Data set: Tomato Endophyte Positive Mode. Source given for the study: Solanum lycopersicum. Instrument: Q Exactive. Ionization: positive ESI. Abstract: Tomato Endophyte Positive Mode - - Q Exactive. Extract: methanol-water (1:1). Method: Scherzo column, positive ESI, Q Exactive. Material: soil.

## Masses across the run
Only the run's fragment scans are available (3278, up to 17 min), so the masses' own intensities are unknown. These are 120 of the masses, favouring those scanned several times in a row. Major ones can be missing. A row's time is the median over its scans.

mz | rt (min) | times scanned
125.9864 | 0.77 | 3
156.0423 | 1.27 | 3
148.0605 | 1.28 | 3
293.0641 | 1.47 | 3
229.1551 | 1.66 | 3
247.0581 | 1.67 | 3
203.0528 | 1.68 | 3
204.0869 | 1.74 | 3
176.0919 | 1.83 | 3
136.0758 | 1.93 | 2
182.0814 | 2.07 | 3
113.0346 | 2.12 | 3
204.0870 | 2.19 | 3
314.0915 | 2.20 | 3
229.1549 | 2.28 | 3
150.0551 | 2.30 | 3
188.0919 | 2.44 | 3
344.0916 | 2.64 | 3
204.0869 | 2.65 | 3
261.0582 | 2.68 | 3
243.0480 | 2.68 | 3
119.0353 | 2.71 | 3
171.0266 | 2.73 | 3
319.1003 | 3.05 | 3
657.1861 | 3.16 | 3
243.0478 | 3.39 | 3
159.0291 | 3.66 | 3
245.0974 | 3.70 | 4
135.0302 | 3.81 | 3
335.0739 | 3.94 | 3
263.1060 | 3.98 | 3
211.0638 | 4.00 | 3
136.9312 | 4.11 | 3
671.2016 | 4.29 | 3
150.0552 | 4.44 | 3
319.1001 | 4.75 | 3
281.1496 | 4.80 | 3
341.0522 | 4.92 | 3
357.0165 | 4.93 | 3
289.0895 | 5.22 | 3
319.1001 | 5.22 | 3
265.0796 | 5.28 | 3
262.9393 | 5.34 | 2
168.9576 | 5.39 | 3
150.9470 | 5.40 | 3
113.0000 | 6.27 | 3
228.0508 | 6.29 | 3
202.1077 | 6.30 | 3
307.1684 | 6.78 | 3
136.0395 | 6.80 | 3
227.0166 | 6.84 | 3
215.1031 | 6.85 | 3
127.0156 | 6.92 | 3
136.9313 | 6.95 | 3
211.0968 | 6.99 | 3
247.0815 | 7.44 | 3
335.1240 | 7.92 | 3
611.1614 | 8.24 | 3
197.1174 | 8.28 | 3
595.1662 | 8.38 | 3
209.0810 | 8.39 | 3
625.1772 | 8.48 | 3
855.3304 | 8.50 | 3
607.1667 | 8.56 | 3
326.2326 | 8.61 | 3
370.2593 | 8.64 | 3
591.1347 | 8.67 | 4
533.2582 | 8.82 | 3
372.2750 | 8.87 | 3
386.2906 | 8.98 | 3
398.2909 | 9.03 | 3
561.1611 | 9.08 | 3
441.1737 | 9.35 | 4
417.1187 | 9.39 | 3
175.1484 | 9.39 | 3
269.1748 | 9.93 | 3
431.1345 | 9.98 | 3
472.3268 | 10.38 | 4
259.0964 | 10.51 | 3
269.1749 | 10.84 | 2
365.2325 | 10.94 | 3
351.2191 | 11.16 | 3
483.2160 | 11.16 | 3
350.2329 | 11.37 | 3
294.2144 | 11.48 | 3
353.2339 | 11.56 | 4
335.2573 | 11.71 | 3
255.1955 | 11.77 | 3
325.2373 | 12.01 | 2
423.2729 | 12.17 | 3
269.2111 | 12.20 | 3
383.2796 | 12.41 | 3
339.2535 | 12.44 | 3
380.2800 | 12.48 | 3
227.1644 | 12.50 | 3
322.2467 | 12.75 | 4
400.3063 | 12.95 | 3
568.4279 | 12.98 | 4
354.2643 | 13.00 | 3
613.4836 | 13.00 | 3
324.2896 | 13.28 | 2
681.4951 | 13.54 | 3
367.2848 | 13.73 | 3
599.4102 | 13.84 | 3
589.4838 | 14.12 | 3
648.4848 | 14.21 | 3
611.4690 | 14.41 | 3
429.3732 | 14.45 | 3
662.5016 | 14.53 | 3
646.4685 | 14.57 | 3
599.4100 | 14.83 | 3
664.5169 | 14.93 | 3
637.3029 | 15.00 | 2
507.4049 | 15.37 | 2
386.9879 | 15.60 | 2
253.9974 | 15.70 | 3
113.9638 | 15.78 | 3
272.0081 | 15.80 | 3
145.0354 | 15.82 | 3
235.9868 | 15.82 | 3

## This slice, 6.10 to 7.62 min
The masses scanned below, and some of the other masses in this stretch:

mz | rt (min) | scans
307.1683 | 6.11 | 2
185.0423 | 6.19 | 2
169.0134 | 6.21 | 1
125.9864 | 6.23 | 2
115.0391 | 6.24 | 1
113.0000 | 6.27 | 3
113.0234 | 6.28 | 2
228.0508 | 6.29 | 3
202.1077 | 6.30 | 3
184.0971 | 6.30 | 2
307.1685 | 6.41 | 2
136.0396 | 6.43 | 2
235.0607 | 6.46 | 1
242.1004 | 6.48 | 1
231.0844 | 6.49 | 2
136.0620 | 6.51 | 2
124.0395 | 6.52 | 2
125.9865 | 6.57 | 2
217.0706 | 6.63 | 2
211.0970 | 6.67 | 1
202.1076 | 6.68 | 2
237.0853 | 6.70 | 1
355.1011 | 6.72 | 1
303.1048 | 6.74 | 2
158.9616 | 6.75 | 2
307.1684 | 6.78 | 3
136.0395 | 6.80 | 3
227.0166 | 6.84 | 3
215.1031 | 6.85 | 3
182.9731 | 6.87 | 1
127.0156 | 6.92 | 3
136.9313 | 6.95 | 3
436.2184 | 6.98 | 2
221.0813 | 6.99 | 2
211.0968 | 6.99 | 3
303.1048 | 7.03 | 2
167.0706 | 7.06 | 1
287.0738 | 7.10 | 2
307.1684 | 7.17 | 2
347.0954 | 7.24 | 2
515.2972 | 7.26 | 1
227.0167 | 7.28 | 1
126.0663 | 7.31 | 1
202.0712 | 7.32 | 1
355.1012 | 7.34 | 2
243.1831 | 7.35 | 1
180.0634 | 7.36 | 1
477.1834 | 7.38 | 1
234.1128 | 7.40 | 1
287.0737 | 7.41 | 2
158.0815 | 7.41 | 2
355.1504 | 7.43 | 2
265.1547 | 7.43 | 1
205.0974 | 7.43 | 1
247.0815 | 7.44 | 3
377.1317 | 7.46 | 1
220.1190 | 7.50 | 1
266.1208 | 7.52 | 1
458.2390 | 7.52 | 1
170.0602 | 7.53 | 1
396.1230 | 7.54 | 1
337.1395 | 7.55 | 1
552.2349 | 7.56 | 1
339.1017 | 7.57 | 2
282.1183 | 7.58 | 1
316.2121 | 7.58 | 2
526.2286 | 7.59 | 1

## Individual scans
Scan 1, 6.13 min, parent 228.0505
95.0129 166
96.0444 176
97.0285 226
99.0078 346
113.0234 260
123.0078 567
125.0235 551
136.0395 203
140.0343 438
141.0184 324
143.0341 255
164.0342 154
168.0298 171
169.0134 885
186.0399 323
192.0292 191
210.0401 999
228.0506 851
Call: The ion is C9H10NO6+. Estimated probability 0.94.
Peak assignments: 95.0129: C5H3O2+ (C4H7NO4 lost); 96.0444: C5H6NO+ (C4H4O5 lost); 97.0285: C5H5O2+ (C4H5NO4 lost); 99.0078: C4H3O3+ (C5H7NO3 lost); 113.0234: C5H5O3+ (C4H5NO3 lost); 125.0235: C6H5O3+ (C3H5NO3 lost); 136.0395: C7H6NO2+ (C2H4O4 lost); 140.0343: C6H6NO3+ (C3H4O3 lost); 141.0184: C6H5O4+ (C3H5NO2 lost); 143.0341: C6H7O4+ (C3H3NO2 lost); 164.0342: C8H6NO3+ (CH2O2 + H2O lost); 168.0298: C7H6NO4+ (C2H4O2 lost); 169.0134: C7H5O5+ (C2H5NO lost); 186.0399: C7H8NO5+ (C2H2O lost); 192.0292: C9H6NO4+ (2 H2O lost); 210.0401: C9H8NO5+ (H2O lost); 228.0506: precursor

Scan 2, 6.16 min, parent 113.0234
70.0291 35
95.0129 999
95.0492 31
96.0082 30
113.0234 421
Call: [M+H]+ of C5H4O3; a weak lead is 2-Furoic acid, O=C(O)c1ccco1 or something close to it. Estimated probability 0.52.
Peak assignments: 95.0129: C5H3O2+ (H2O lost); 113.0234: precursor
Possible structures for C5H4O3 [M+H]+ (probability): 41% 2-Furoic acid, O=C(O)c1ccco1; 3% 3-Furoic acid, O=C(O)c1ccoc1; 56% not listed

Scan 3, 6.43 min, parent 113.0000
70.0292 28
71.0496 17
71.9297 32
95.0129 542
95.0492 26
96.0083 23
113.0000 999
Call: Ion formula probably CH6O4P+. This scan alone may not settle the call.

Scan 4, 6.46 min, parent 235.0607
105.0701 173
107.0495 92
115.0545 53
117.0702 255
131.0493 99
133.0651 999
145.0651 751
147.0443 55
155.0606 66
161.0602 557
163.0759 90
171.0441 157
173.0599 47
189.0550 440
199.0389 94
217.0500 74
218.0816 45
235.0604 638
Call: Ion C12H11O5+, likely [M+H]+ of C12H10O5; structure open. Estimated probability 0.86.
Peak assignments: 105.0701: C8H9+ (C4H2O5 lost); 107.0495: C7H7O+ (C5H4O4 lost); 115.0545: C9H7+ (C3H4O5 lost); 117.0702: C9H9+ (C3H2O5 lost); 131.0493: C9H7O+ (C3H4O4 lost); 133.0651: C9H9O+ (C3H2O4 lost); 145.0651: C10H9O+ (C2H2O4 lost); 147.0443: C9H7O2+ (C3H4O3 lost); 161.0602: C10H9O2+ (C2H2O3 lost); 163.0759: C10H11O2+ (C2O3 lost); 171.0441: C11H7O2+ (CH2O2 + H2O lost); 173.0599: C11H9O2+ (CH2O3 lost); 189.0550: C11H9O3+ (CH2O2 lost); 199.0389: C12H7O3+ (2 H2O lost); 217.0500: C12H9O4+ (H2O lost); 235.0604: precursor

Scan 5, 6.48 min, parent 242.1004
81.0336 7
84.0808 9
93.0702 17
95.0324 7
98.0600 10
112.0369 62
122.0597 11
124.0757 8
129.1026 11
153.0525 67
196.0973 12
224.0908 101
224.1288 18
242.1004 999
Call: [M+Na]+ of C9H17NO5, probably pantothenic acid, CC(C)(CO)C(O)C(=O)NCCC(=O)O. Estimated probability 0.82.
Peak assignments: 81.0336: C5H5O+; 84.0808: C5H10N+ (C4H7NaO5 lost); 93.0702: C7H9+; 98.0600: C5H8NO+ (C4H9NaO4 lost); 112.0369: C3H7NNaO2+ (C6H10O3 lost); 122.0597: C7H8NO+; 124.0757: C7H10NO+; 153.0525: C6H10NaO3+ (C3H7NO2 lost); 242.1004: precursor
Possible structures for C9H17NO5 [M+Na]+ (probability): 82% pantothenic acid, CC(C)(CO)C(O)C(=O)NCCC(=O)O; 18% not listed

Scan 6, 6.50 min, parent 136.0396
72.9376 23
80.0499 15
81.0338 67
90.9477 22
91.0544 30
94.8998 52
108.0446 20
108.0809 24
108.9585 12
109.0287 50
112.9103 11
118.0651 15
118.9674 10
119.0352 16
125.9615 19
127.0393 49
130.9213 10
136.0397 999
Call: Ion C7H6NO2+, likely [M+H]+ of C7H5NO2; structure open.

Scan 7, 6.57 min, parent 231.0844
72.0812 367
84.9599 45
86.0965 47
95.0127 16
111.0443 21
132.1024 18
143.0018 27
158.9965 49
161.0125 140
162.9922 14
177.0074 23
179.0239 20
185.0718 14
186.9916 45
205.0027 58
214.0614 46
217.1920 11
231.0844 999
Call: Fragments with one fitting formula: 72.0812 C4H10N+.

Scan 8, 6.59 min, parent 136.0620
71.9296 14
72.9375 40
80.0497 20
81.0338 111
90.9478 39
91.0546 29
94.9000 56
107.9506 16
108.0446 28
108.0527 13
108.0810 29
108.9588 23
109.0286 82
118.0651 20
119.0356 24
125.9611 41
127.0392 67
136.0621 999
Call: The ion is C5H6N5+.

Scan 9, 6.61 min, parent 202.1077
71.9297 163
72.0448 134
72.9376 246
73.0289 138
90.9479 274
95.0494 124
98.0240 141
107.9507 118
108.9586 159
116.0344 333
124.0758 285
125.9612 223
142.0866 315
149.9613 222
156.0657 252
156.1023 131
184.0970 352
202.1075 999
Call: [M+H-H2O]+ of C9H17NO5; a weak lead is pantothenic acid, CC(C)(CO)C(O)C(=O)NCCC(=O)O or something close to it. Estimated probability 0.59.
Peak assignments: 72.0448: C3H6NO+ (C6H10O3 lost); 73.0289: C3H5O2+ (C6H11NO2 lost); 95.0494: C6H7O+ (C3H9NO3 lost); 98.0240: C4H4NO2+ (C5H12O2 lost); 116.0344: C4H6NO3+ (C5H10O lost); 124.0758: C7H10NO+ (C2H6O3 lost); 142.0866: C7H12NO2+ (C2H4O2 lost); 156.0657: C7H10NO3+ (C2H6O lost); 156.1023: C8H14NO2+ (CH2O2 lost); 184.0970: C9H14NO3+ (H2O lost); 202.1075: precursor
Possible structures for C9H17NO5 [M+H-H2O]+ (probability): 45% pantothenic acid, CC(C)(CO)C(O)C(=O)NCCC(=O)O; 55% not listed

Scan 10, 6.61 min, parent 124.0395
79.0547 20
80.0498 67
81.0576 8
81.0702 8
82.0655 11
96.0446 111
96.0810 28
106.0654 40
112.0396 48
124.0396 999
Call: Ion C6H6NO2+, likely [M+H]+ of C6H5NO2; structure open. Estimated probability 0.76.
Peak assignments: 80.0498: C5H6N+ (CO2 lost); 96.0446: C5H6NO+ (CO lost); 124.0396: precursor

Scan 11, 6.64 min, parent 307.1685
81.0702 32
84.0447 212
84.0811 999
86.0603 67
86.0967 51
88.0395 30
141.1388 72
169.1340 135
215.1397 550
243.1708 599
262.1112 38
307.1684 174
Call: Ranked ion formulas (unconfirmed): C13H27N2O4S+, score 0.84. Top candidate: [M+H]+ of C13H26N2O4S. If C13H27N2O4S+: assigned ions: 243.1708 C12H23N2O3+, 215.1397 C10H19N2O3+, 169.1340 C9H17N2O+, 141.1388 C8H17N2+, 86.0967 C5H12N+, 86.0603 C4H8NO+, 84.0811 C5H10N+, 84.0447 C4H6NO+.

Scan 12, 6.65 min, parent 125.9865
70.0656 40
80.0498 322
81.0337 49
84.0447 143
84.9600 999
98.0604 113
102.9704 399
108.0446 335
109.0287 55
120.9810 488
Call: Reads as calcium adduct ion (CaC3H4NO2+). Estimated probability 0.65.

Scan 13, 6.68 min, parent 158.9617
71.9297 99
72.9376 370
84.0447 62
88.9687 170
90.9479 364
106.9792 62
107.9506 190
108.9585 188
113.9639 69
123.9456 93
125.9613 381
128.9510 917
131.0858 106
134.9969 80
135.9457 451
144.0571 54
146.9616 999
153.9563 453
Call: Reads as salt cluster ion. Estimated probability 0.80.

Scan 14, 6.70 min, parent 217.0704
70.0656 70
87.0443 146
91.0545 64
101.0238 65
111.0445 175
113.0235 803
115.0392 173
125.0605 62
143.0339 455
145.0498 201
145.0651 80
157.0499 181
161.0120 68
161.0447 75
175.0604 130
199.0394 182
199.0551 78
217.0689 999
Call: Ranked ion formulas (unconfirmed): C9H13O6+, score 0.66. Top candidate: [M+H]+ of C9H12O6. If C9H13O6+: fragments: 175.0604 C7H11O5+, 161.0447 C6H9O5+, 157.0499 C7H9O4+, 145.0498 C6H9O4+, 143.0339 C6H7O4+, 125.0605 C7H9O2+, 115.0392 C5H7O3+, 113.0235 C5H5O3+, 111.0445 C6H7O2+, 101.0238 C4H5O3+, 91.0545 C7H7+, 87.0443 C4H7O2+. Mass differences fit C2H2O to 175.0604, C2H4O2 to 157.0499.

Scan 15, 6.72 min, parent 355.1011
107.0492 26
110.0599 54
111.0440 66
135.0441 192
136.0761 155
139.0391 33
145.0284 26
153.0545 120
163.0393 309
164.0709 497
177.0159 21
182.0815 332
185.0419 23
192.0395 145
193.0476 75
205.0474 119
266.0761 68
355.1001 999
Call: Mass differences fit C6H10O5 to 193.0476. Fragments with one fitting formula: 139.0391 C7H7O3+, 136.0761 C8H10NO+, 107.0492 C7H7O+. Often a marker: 136.0761 (tyrosine immonium); isomers are possible.

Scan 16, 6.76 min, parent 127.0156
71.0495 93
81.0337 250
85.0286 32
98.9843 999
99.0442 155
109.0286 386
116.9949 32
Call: [M+H]+ of C2H7O4P, probably Ethyl dihydrogen phosphate, CCOP(=O)(O)O. Estimated probability 0.79.
Peak assignments: 98.9843: H4O4P+ (C2H4 lost)
Possible structures for C2H7O4P [M+H]+ (probability): 79% Ethyl dihydrogen phosphate, CCOP(=O)(O)O; 21% not listed

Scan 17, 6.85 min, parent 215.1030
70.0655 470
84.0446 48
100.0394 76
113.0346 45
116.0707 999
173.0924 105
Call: Likely 1-(2-acetamidoacetyl)pyrrolidine-2-carboxylic acid, CC(=O)NCC(=O)N1CCCC1C(=O)O or a close isomer (C9H14N2O4, [M+H]+). Estimated probability 0.77. Likely class: Carboxylic acids and derivatives.
Peak assignments: 70.0655: C4H8N+ (C5H7NO4 lost); 84.0446: C4H6NO+ (C5H9NO3 lost); 100.0394: C4H6NO2+ (C5H9NO2 lost); 113.0346: C4H5N2O2+ (C5H10O2 lost); 116.0707: C5H10NO2+ (C4H5NO2 lost); 173.0924: C7H13N2O3+ (C2H2O lost)

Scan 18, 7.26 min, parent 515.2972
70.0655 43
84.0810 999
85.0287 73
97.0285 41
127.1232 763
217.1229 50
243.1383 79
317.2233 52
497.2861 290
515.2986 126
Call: Ion formula probably C25H43N2O9+. Estimated probability 0.51.
Peak assignments: 70.0655: C4H8N+; 84.0810: C5H10N+; 85.0287: C4H5O2+; 97.0285: C5H5O2+; 127.1232: C7H15N2+; 217.1229: C14H17O2+; 243.1383: C16H19O2+; 317.2233: C19H29N2O2+ (C6H14O7 lost); 497.2861: C25H41N2O8+ (H2O lost); 515.2986: precursor

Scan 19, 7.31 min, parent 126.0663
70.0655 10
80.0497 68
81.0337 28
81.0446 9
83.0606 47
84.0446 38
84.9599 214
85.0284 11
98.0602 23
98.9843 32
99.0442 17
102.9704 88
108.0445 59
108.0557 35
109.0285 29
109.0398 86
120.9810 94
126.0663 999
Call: Ion C5H8N3O+, likely [M+H]+ of C5H7N3O; structure open.

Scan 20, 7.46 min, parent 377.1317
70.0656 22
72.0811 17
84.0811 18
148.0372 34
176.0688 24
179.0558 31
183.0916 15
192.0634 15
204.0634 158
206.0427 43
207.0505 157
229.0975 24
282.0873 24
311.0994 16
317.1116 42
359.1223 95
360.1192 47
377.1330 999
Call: Ranked ion formulas (unconfirmed): C16H22N2NaO7+, score 0.61; C13H26KN2O8+, score 0.39. Top candidate: [M+Na]+ of C16H22N2O7. If C16H22N2NaO7+: assigned ions: 359.1223 C16H20N2NaO6+, 317.1116 C14H18N2NaO5+, 229.0975 C13H13N2O2+, 207.0505 C7H11O7+, 206.0427 C8H9NNaO4+, 204.0634 C9H11NNaO3+, 192.0634 C8H11NNaO3+, 183.0916 C12H11N2+, 179.0558 C6H11O6+, 176.0688 C8H11NNaO2+, 148.0372 C6H7NNaO2+, 84.0811 C5H10N+, 72.0811 C4H10N+, 70.0656 C4H8N+. Mass differences fit H2O to 359.1223, C2H4O2 to 317.1116.

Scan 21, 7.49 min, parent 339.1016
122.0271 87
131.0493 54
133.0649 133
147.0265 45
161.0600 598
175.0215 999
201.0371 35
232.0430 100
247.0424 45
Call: Ranked ion formulas (unconfirmed): C15H19N2O5S+, score 0.61. Top candidate: [M+H]+ of C15H18N2O5S. If C15H19N2O5S+: fragment formulas: 247.0424 C13H11O3S+, 232.0430 C12H10NO2S+, 175.0215 C10H7OS+, 161.0600 C10H9O2+, 147.0265 C9H7S+, 133.0649 C9H9O+, 131.0493 C9H7O+, 122.0271 C3H8NO2S+.

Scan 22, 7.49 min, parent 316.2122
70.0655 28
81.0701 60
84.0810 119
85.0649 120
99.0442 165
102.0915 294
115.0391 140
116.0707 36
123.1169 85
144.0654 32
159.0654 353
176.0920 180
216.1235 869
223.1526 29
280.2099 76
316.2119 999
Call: Tentatively COC(=O)CCC(=O)OCCN1C(C)(C)CC(O)CC1(C)C (C16H29NO5, [M+H]+). Estimated probability 0.64.
Peak assignments: 81.0701: C6H9+; 84.0810: C5H10N+; 85.0649: C5H9O+; 99.0442: C5H7O2+; 102.0915: C5H12NO+; 115.0391: C5H7O3+; 116.0707: C5H10NO2+; 123.1169: C9H15+ (C7H15NO5 lost); 159.0654: C7H11O4+ (C9H19NO lost); 176.0920: C7H14NO4+ (C9H16O lost); 216.1235: C10H18NO4+ (C6H12O lost); 316.2119: precursor
Possible structures for C16H29NO5 [M+H]+ (probability): 64% COC(=O)CCC(=O)OCCN1C(C)(C)CC(O)CC1(C)C; 6% C=C(CC(=O)OC)OOCCN1C(C)(C)CC(O)CC1(C)C; 3% COC(=O)CCC(=O)OCCN1C(C)(C)CCC(O)C1(C)C; 27% not listed

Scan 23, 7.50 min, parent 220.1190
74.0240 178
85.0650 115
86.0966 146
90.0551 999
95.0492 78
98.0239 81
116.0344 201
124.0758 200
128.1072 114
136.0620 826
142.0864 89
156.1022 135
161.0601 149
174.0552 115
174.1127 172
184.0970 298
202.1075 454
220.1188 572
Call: Tentatively pantothenic acid, CC(C)(CO)C(O)C(=O)NCCC(=O)O (C9H17NO5, [M+H]+). Estimated probability 0.52.
Peak assignments: 74.0240: C2H4NO2+ (C7H14O3 lost); 85.0650: C5H9O+ (C4H9NO4 lost); 86.0966: C5H12N+ (C4H6O5 lost); 90.0551: C3H8NO2+ (C6H10O3 lost); 95.0492: C6H7O+; 98.0239: C4H4NO2+; 116.0344: C4H6NO3+ (C5H12O2 lost); 124.0758: C7H10NO+; 128.1072: C7H14NO+ (C2H4O4 lost); 142.0864: C7H12NO2+ (C2H6O3 lost); 156.1022: C8H14NO2+ (CH2O2 + H2O lost); 174.1127: C8H16NO3+ (CH2O2 lost); 184.0970: C9H14NO3+ (2 H2O lost); 202.1075: C9H16NO4+ (H2O lost); 220.1188: precursor
Possible structures for C9H17NO5 [M+H]+ (probability): 52% pantothenic acid, CC(C)(CO)C(O)C(=O)NCCC(=O)O; 4% 3-[(2,4-dihydroxy-4-methylpentanoyl)amino]propanoic acid, CC(C)(O)CC(O)C(=O)NCCC(=O)O; 44% not listed

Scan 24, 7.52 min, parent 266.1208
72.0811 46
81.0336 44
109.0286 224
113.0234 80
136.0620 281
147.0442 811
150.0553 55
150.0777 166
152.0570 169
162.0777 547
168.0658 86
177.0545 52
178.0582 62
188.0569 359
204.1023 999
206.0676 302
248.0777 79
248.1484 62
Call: Fragments with one fitting formula: 109.0286 C6H5O2+.

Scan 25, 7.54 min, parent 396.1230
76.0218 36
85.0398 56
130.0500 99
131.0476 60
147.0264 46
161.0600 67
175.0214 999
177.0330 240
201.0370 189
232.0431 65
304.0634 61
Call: Ranked ion formulas (unconfirmed): C17H22N3O6S+, score 0.72. Top candidate: [M+H]+ of C17H21N3O6S. If C17H22N3O6S+: peaks explained: 304.0634 C15H14NO4S+, 232.0431 C12H10NO2S+, 201.0370 C12H9OS+, 175.0214 C10H7OS+, 161.0600 C10H9O2+, 147.0264 C9H7S+, 130.0500 C5H8NO3+, 85.0398 C3H5N2O+.

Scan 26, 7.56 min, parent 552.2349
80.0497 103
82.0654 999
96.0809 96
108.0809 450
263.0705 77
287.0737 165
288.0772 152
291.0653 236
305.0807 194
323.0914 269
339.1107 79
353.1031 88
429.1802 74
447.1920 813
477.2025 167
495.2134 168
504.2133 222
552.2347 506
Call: Ranked ion formulas (unconfirmed): C29H34N3O8+, score 0.19. Mass differences fit C2H5NO2 to 477.2025. Fragments with one fitting formula: 108.0809 C7H10N+, 96.0809 C6H10N+, 82.0654 C5H8N+, 80.0497 C5H6N+.

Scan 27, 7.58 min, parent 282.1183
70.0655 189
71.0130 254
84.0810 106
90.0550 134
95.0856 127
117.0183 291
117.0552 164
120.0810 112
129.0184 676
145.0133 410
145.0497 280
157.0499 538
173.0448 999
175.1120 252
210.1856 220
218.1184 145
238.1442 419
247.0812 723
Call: Ion C10H20NO8+, likely [M+NH4]+ of C10H16O8; structure open. This scan alone may not settle the call. Estimated probability 0.89.
Peak assignments: 71.0130: C3H3O2+; 95.0856: C7H11+ (C3H9NO8 lost); 117.0183: C4H5O4+ (C6H15NO4 lost); 117.0552: C5H9O3+ (C5H11NO5 lost); 129.0184: C5H5O4+; 145.0133: C5H5O5+; 145.0497: C6H9O4+ (C4H11NO4 lost); 157.0499: C7H9O4+; 173.0448: C7H9O5+; 247.0812: C10H15O7+ (H2O + NH3 lost)

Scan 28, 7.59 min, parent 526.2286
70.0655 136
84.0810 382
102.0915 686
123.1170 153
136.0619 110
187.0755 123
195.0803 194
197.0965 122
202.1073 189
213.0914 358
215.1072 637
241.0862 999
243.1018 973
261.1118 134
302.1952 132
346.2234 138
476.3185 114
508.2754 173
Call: Ion formula probably C25H36NO11+. Estimated probability 0.83.
Peak assignments: 123.1170: C9H15+; 187.0755: C12H11O2+; 195.0803: C14H11O+; 197.0965: C14H13O+; 202.1073: C9H16NO4+; 213.0914: C14H13O2+; 215.1072: C14H15O2+; 241.0862: C15H13O3+; 243.1018: C15H15O3+; 261.1118: C15H17O4+; 346.2234: C17H32NO6+ (C8H4O5 lost)

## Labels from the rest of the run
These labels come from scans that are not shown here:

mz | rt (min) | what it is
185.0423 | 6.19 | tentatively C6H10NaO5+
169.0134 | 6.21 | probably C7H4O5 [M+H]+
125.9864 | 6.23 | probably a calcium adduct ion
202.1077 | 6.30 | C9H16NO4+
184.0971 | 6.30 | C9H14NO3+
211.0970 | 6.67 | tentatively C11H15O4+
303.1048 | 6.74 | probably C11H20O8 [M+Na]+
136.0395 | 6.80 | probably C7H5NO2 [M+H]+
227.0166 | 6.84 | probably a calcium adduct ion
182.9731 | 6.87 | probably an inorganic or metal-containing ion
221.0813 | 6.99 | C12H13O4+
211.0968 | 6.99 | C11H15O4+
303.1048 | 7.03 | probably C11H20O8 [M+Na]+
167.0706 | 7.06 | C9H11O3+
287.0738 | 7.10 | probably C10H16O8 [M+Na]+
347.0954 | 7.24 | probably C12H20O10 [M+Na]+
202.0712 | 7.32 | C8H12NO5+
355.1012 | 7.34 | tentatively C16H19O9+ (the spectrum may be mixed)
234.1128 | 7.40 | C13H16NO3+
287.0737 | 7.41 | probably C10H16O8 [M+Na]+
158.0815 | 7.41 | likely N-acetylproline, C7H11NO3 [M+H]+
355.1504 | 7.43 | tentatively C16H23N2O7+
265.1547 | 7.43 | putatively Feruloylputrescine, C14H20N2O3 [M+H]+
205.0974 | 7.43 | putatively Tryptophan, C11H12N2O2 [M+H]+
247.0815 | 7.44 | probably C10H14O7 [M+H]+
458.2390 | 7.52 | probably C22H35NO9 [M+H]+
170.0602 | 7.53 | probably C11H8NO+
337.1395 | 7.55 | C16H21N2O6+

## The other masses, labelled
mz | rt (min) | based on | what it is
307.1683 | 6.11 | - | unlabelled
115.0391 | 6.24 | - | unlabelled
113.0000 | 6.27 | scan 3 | tentatively CH6O4P+
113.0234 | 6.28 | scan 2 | tentatively 2-Furoic acid or an isomer, C5H4O3 [M+H]+
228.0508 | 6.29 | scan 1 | C9H10NO6+
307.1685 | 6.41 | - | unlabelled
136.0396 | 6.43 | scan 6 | probably C7H5NO2 [M+H]+
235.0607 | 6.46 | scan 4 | probably C12H10O5 [M+H]+
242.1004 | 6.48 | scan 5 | likely pantothenic acid, C9H17NO5 [M+Na]+
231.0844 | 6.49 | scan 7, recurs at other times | unlabelled (perhaps background, or a peak's tail)
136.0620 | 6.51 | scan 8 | probably C5H6N5+
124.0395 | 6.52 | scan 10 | probably C6H5NO2 [M+H]+
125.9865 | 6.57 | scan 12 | probably a calcium adduct ion
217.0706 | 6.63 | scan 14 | unlabelled
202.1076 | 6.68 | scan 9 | tentatively pantothenic acid or an isomer, C9H17NO5 [M+H-H2O]+
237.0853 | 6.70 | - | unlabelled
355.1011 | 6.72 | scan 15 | unlabelled
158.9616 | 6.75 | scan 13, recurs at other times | probably a salt cluster ion (perhaps background, or a peak's tail)
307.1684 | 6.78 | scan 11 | unlabelled
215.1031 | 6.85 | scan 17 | likely 1-(2-acetamidoacetyl)pyrrolidine-2-carboxylic acid or an isomer, C9H14N2O4 [M+H]+
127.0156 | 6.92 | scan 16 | likely Ethyl dihydrogen phosphate, C2H7O4P [M+H]+
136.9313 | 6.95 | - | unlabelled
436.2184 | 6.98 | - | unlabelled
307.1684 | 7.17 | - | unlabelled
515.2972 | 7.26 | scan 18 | tentatively C25H43N2O9+
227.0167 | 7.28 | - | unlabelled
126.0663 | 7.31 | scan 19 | probably C5H7N3O [M+H]+
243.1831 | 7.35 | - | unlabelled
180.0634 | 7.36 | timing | probably [M+Na]+ of the molecule that gives 158.0815 (likely N-acetylproline)
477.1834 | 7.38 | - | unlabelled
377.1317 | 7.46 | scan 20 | unlabelled
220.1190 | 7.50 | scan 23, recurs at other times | tentatively pantothenic acid, C9H17NO5 [M+H]+ (perhaps background, or a peak's tail)
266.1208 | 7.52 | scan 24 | unlabelled
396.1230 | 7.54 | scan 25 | unlabelled
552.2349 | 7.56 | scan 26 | unlabelled
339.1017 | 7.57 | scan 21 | unlabelled
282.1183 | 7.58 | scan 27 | probably C10H16O8 [M+NH4]+
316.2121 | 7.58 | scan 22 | tentatively COC(=O)CCC(=O)OCCN1C(C)(C)CC(O)CC1(C)C, C16H29NO5 [M+H]+, usually a lab contaminant
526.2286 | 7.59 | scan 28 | tentatively C25H36NO11+

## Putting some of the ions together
- At 7.41 min, 2 masses probably come from one molecule, likely N-acetylproline (C7H11NO3): 158.0815 [M+H]+ and 180.0634 [M+Na]+.